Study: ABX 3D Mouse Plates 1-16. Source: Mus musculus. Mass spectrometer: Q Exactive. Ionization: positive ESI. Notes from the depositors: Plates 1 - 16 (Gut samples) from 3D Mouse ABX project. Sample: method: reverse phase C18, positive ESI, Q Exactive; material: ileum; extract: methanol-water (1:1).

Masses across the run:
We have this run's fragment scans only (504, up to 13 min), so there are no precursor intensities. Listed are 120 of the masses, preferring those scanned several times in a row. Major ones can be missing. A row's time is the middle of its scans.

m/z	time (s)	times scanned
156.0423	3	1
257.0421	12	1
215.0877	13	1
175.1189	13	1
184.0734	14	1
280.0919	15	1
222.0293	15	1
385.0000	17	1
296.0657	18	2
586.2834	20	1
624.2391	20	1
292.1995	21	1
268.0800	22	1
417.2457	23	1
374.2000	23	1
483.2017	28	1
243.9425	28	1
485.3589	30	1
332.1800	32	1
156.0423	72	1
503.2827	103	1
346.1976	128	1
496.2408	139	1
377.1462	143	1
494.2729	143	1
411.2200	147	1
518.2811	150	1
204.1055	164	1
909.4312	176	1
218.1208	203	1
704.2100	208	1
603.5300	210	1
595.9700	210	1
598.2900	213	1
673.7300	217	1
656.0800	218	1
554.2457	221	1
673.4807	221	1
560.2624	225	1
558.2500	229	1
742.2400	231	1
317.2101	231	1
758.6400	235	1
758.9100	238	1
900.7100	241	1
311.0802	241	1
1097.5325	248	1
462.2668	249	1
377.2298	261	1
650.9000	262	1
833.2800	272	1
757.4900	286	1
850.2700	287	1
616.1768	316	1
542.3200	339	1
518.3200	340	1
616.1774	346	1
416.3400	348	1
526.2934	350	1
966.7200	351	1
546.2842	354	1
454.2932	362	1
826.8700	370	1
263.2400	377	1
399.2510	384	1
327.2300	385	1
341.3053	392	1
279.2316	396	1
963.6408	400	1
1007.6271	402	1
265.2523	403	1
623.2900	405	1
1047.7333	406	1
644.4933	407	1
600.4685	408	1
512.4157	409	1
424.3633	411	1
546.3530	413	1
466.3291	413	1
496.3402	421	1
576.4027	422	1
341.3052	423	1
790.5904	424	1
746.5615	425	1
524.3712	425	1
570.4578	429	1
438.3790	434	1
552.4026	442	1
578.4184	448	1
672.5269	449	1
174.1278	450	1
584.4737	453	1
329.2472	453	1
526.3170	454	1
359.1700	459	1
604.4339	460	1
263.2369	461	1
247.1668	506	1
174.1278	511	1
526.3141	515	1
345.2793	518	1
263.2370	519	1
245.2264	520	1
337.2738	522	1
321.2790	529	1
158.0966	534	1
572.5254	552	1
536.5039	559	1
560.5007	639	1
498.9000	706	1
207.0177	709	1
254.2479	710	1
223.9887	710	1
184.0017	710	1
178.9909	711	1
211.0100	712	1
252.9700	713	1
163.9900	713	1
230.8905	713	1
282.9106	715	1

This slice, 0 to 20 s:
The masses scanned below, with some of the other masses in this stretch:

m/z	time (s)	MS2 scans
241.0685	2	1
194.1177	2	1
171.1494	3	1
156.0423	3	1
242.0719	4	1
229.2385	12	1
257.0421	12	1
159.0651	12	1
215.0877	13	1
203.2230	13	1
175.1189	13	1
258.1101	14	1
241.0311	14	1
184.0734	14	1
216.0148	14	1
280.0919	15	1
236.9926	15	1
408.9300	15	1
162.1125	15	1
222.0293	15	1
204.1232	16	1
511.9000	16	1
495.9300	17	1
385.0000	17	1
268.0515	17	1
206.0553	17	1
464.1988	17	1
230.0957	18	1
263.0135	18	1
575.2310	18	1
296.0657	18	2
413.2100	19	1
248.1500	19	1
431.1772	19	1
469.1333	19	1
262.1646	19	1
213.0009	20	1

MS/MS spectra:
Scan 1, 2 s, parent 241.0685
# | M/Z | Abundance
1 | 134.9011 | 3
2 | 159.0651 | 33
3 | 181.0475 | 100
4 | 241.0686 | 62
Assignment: [M+Na]+ of C9H14O6; probably triacetin, CC(=O)OCC(COC(C)=O)OC(C)=O or a near isomer. (p = 0.81).
Structure candidates for C9H14O6 [M+Na]+, most likely first:
  triacetin, CC(=O)OCC(COC(C)=O)OC(C)=O, p=0.44
  dimethyl 3-acetyloxypentanedioate, COC(=O)CC(CC(=O)OC)OC(C)=O, p=0.05
  not listed, p=0.51
Assigned peaks:
  241.0686: precursor
  181.0475: C7H10NaO4+
  159.0651: C7H11O4+

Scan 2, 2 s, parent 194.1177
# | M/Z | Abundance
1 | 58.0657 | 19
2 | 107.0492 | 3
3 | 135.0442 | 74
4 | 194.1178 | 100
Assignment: Tentatively (4-carboxyphenyl)methyl-trimethylazanium, C[N+](C)(C)Cc1ccc(C(=O)O)cc1 (C11H16NO2, [M]+). (p = 0.58).
Structure candidates for C11H16NO2 [M]+, most likely first:
  (4-carboxyphenyl)methyl-trimethylazanium, C[N+](C)(C)Cc1ccc(C(=O)O)cc1, p=0.58
  (3-carboxyphenyl)methyl-trimethylazanium, C[N+](C)(C)Cc1cccc(C(=O)O)c1, p=0.06
  not listed, p=0.36
Assigned peaks:
  194.1178: precursor
  135.0442: C8H7O2+
  107.0492: C7H7O+
  58.0657: C3H8N+

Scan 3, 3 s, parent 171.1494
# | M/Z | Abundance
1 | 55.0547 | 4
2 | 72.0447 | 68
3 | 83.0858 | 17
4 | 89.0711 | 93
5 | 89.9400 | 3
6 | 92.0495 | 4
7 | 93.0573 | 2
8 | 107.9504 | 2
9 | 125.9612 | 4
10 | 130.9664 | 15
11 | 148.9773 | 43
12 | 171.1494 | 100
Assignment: Tentatively 3-Cyclohexyl-1,1-dimethylurea, CN(C)C(=O)NC1CCCCC1 (C9H18N2O, [M+H]+). (p = 0.57).
Structure candidates for C9H18N2O [M+H]+, most likely first:
  3-Cyclohexyl-1,1-dimethylurea, CN(C)C(=O)NC1CCCCC1, p=0.57
  not listed, p=0.43
Assigned peaks:
  171.1494: precursor
  92.0495: C6H6N+
  89.0711: C3H9N2O+
  83.0858: C6H11+
  72.0447: C3H6NO+
  55.0547: C4H7+

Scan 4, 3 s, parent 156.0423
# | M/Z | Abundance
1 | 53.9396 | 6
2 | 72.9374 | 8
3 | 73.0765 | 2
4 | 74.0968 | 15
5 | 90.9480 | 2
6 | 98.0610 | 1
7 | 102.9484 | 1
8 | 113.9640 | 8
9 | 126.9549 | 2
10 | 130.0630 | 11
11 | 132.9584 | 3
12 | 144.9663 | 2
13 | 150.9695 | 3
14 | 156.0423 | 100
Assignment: Likely inorganic or metal-containing ion. A better scan would help confirm this. (p = 0.78)

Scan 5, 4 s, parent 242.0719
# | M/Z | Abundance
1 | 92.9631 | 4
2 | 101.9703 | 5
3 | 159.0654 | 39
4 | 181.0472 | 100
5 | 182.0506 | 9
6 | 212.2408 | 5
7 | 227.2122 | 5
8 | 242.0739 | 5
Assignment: [M+Na]+ of C9H14O6; probably triacetin, CC(=O)OCC(COC(C)=O)OC(C)=O or a near isomer. What was isolated is the M+1 isotope of that ion. (p = 0.76)

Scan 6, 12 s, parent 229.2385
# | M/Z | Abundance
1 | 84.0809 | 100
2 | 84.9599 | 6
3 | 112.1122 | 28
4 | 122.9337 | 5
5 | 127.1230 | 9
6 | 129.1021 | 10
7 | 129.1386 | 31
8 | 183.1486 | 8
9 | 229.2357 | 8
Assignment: Ion C12H29N4+, likely [M+H]+ of C12H28N4; structure open. (p = 0.71). Likely class: Organonitrogen compounds.
Structure candidates for C12H28N4 [M+H]+, most likely first:
  CC=NCCCNCCCCNCCCN, p=0.48
  not listed, p=0.52
Assigned peaks:
  129.1386: C7H17N2+
  127.1230: C7H15N2+
  112.1122: C7H14N+
  84.0809: C5H10N+

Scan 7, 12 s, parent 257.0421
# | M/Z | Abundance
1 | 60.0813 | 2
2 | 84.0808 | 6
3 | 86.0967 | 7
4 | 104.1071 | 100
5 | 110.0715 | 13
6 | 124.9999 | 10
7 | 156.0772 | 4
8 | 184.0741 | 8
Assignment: Ion formula probably C7H14O8P+. Another ion of the same compound would help confirm this. Some main peaks are unassigned, so the spectrum may be mixed.

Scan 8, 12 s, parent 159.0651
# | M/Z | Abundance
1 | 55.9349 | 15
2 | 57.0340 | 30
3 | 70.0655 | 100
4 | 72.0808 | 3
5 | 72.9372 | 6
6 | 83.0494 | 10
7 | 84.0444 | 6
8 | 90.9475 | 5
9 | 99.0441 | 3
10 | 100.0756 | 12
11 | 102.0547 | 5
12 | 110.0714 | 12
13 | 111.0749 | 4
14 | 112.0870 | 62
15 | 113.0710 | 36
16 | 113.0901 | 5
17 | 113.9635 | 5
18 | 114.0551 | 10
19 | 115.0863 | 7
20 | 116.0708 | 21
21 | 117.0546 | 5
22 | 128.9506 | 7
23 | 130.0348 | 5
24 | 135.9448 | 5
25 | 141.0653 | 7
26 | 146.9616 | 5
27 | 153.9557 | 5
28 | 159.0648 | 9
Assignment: Low-mass fragments fit 114.0551 C5H8NO2+, 113.0710 C5H9N2O+, 110.0714 C5H8N3+, 84.0444 C4H6NO+, 83.0494 C5H7O+, 57.0340 C3H5O+.

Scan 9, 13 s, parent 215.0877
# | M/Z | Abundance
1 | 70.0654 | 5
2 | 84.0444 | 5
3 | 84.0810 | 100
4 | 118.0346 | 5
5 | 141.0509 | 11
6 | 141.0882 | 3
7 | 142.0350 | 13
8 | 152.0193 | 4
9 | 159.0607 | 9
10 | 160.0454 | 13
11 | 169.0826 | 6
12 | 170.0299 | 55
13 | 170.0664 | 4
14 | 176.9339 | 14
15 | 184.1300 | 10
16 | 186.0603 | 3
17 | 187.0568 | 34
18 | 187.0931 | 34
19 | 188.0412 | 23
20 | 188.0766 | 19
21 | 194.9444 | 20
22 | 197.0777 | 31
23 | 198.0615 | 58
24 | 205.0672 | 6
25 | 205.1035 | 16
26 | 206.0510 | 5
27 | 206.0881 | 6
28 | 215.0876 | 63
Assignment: Losses from the precursor: NH3 to 198.0615, CO to 187.0931, C2H4 to 187.0568, C2H7N to 170.0299.

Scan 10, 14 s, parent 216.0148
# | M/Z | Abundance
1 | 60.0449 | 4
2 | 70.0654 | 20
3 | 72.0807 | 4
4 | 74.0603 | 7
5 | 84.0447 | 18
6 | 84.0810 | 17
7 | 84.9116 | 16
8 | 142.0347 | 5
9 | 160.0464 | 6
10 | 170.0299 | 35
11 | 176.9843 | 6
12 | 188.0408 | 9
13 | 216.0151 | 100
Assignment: Ion formula probably C6H8KN3NaO2+. Another ion of the same compound would help confirm this.

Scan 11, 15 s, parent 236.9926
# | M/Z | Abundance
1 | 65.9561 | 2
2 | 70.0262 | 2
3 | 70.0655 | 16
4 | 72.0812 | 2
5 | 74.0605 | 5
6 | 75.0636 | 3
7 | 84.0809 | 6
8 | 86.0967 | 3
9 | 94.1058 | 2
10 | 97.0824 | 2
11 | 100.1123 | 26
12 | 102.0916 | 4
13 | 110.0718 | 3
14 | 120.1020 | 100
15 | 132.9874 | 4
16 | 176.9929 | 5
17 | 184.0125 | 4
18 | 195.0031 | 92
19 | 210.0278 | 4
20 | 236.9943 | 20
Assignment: Not annotated.

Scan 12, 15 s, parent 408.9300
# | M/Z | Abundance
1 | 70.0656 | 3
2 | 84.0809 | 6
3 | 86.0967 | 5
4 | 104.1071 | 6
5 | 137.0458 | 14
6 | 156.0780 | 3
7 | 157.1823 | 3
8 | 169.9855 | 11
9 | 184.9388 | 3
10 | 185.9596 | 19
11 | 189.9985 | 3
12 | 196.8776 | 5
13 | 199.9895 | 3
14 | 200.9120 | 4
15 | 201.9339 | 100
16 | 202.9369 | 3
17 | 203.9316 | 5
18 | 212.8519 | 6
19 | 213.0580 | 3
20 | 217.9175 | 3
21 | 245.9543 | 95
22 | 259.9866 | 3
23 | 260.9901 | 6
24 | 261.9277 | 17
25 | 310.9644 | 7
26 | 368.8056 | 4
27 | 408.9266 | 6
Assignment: Likely inorganic or metal-containing ion. (p = 0.65)

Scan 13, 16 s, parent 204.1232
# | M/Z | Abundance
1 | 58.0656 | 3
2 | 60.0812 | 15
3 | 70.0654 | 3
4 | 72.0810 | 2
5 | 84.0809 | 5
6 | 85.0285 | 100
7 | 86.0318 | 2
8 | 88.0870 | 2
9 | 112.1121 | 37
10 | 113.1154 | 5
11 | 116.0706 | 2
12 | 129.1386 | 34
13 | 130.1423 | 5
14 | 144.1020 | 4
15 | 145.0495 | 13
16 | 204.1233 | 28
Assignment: [M]+ of C9H18NO4; a weak lead is Acetylcarnitine, CC(=O)OC(CC(=O)O)C[N+](C)(C)C or something close to it. (p = 0.70).
Assigned peaks:
  204.1233: precursor
  145.0495: C6H9O4+
  112.1121: C7H14N+
  85.0285: C4H5O2+
  84.0809: C5H10N+
  60.0812: C3H10N+

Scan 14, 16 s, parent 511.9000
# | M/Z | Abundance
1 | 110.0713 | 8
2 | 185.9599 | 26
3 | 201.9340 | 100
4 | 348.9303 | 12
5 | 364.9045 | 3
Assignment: Likely inorganic or metal-containing ion. (p = 0.80)

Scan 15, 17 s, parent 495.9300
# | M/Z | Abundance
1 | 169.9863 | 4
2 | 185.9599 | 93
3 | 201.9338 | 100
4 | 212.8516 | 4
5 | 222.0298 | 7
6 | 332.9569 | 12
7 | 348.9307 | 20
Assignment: Likely inorganic or metal-containing ion. (p = 0.80)

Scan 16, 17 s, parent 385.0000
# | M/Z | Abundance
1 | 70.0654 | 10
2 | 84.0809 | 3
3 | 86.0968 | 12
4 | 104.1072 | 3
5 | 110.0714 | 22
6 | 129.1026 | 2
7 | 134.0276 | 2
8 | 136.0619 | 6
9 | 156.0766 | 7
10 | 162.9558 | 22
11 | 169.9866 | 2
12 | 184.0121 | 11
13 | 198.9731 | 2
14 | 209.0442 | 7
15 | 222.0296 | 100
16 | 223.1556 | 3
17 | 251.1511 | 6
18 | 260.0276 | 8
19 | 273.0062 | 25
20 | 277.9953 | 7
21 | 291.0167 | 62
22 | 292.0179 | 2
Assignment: Low-mass fragments fit 156.0766 C6H10N3O2+, 136.0619 C5H6N5+, 110.0714 C5H8N3+, 86.0968 C5H12N+, 70.0654 C4H8N+.

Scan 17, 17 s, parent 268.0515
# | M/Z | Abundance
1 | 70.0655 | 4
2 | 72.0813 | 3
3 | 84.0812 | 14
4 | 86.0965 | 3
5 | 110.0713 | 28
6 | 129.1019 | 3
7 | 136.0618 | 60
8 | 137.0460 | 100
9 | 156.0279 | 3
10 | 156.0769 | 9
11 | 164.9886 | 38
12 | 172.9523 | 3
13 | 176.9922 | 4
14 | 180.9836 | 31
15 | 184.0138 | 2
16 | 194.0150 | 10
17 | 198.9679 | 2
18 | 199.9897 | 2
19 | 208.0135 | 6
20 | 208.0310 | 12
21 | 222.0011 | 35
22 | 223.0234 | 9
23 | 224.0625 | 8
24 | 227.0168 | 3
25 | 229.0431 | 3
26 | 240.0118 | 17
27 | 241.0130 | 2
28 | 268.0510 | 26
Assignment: Ion formula C9H15KN3O2S+; adduct and structure open. Another ion of the same compound would help confirm this.

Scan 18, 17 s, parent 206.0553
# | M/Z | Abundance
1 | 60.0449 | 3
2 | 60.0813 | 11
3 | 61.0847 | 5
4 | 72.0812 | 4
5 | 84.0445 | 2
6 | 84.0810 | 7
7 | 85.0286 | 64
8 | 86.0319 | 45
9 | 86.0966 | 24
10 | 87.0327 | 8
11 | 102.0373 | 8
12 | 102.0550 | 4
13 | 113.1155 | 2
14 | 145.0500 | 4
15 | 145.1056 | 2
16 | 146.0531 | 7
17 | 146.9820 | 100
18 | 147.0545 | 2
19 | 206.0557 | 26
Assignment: Tentatively Phosphocholine, C[N+](C)(C)CCOP(=O)([O-])O (C5H14NO4P, [M+Na]+). (p = 0.66).
Structure candidates for C5H14NO4P [M+Na]+, most likely first:
  Phosphocholine, C[N+](C)(C)CCOP(=O)([O-])O, p=0.66
  not listed, p=0.34
Assigned peaks:
  206.0557: precursor
  146.9820: C2H5NaO4P+
  86.0966: C5H12N+
  84.0810: C5H10N+
  60.0813: C3H10N+

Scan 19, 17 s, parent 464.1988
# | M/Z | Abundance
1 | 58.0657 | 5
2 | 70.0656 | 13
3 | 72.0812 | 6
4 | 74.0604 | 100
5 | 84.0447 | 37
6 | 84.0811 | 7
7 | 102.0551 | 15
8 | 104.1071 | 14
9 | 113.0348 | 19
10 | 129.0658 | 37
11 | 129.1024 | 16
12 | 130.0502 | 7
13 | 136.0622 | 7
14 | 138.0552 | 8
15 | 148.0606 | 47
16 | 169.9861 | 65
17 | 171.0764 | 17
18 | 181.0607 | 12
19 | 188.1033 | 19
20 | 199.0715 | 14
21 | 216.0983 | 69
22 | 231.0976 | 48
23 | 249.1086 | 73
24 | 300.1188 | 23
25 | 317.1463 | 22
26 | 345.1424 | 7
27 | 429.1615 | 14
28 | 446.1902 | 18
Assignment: Ion C17H30N5O10+, likely [M+H]+ of C17H29N5O10; structure open. (p = 0.99).
Structure candidates for C17H29N5O10 [M+H]+, most likely first:
  CC(O)C(N)C(=O)NC(CC(N)=O)C(=O)NC(C(=O)NC(CCC(=O)O)C(=O)O)C(C)O (in silico), p=0.16
  not listed, p=0.84
Assigned peaks:
  446.1902: C17H28N5O9+
  429.1615: C17H25N4O9+
  317.1463: C12H21N4O6+
  300.1188: C12H18N3O6+
  249.1086: C9H17N2O6+
  231.0976: C9H15N2O5+
  216.0983: C8H14N3O4+
  199.0715: C8H11N2O4+
  188.1033: C7H14N3O3+
  181.0607: C8H9N2O3+
  171.0764: C7H11N2O3+
  148.0606: C5H10NO4+
  138.0552: C7H8NO2+
  136.0622: C5H6N5+
  130.0502: C5H8NO3+
  129.1024: C6H13N2O+
  129.0658: C5H9N2O2+
  113.0348: C4H5N2O2+
  104.1071: C5H14NO+
  102.0551: C4H8NO2+
  84.0811: C5H10N+
  84.0447: C4H6NO+
  74.0604: C3H8NO+
  72.0812: C4H10N+
  70.0656: C4H8N+
  58.0657: C3H8N+

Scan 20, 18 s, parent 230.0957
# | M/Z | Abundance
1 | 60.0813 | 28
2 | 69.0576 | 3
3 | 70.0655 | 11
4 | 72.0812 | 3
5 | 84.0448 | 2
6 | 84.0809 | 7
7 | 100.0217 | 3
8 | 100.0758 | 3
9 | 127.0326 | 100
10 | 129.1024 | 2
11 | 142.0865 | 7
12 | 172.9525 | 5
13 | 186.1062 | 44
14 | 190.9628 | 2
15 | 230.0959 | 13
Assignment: C9H15N3O2S, seen as [M+H]+. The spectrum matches Ergothioneine, C(=O)([O-])C(Cc1c[nH]c(=S)[nH]1)[N+](C)(C)C (MSI level 2).
Assigned peaks:
  230.0959: precursor
  186.1062: C8H16N3S+
  127.0326: C5H7N2S+
  100.0217: C4H6NS+
  60.0813: C3H10N+ protonated trimethylamine

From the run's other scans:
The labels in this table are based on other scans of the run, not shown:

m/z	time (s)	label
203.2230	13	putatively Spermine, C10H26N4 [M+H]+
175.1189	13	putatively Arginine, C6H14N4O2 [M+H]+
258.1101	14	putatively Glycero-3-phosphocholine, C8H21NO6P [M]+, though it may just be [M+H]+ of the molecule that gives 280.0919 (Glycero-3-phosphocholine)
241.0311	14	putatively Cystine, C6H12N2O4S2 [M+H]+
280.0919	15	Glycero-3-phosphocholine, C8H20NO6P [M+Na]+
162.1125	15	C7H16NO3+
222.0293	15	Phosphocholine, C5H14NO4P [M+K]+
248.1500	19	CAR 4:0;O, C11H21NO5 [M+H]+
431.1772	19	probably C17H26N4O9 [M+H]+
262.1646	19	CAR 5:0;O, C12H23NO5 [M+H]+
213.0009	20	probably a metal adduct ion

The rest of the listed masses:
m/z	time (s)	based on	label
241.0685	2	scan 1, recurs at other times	likely triacetin or an isomer, C9H14O6 [M+Na]+ (perhaps background, or a peak's tail)
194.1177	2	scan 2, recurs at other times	tentatively (4-carboxyphenyl)methyl-trimethylazanium, C11H16NO2 [M]+, usually a lab contaminant (perhaps background, or a peak's tail)
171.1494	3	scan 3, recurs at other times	tentatively 3-Cyclohexyl-1,1-dimethylurea, C9H18N2O [M+H]+ (perhaps background, or a peak's tail)
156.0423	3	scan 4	probably an inorganic or metal-containing ion
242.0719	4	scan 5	perhaps an isotope peak of C9H14NaO6+
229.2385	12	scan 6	probably C12H28N4 [M+H]+
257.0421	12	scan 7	tentatively C7H14O8P+ (the spectrum may be mixed)
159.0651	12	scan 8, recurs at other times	unlabelled (perhaps background, or a peak's tail)
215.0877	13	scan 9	unlabelled
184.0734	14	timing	probably [M+H]+ of the molecule that gives 222.0293 (Phosphocholine)
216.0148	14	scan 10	tentatively C6H8KN3NaO2+
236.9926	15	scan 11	unlabelled
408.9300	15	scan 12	probably an inorganic or metal-containing ion
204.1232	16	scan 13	tentatively Acetylcarnitine or an isomer, C9H18NO4 [M]+
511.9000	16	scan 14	probably an inorganic or metal-containing ion
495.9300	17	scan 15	probably an inorganic or metal-containing ion
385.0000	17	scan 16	unlabelled
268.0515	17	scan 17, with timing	probably [M+K]+ of the molecule that gives 230.0957 (putatively Ergothioneine)
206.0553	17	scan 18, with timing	probably [M+Na]+ of the molecule that gives 222.0293 (Phosphocholine)
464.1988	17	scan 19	probably C17H29N5O10 [M+H]+
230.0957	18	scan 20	putatively Ergothioneine, C9H15N3O2S [M+H]+
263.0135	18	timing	probably [M+Na]+ of the molecule that gives 241.0311 (putatively Cystine)
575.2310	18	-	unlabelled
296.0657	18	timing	probably [M+K]+ of the molecule that gives 280.0919 (Glycero-3-phosphocholine)
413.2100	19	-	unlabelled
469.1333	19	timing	probably [M+K]+ of the molecule that gives 431.1772 (C17H26N4O9)

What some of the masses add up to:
- At 14 s, 2 masses probably come from one molecule, putatively Cystine (C6H12N2O4S2): 241.0311 [M+H]+ and 263.0135 [M+Na]+.
- At 15 s, 2 masses probably come from one molecule, Glycero-3-phosphocholine (C8H20NO6P): 280.0919 [M+Na]+ and 296.0657 [M+K]+.
- At 15 s, 3 masses probably come from one molecule, Phosphocholine (C5H14NO4P): 222.0293 [M+K]+, 184.0734 [M+H]+ and 206.0553 [M+Na]+.
- At 18 s, 2 masses probably come from one molecule, putatively Ergothioneine (C9H15N3O2S): 230.0957 [M+H]+ and 268.0515 [M+K]+.
- At 19 s, 2 masses probably come from one molecule, C17H26N4O9: 431.1772 [M+H]+ and 469.1333 [M+K]+.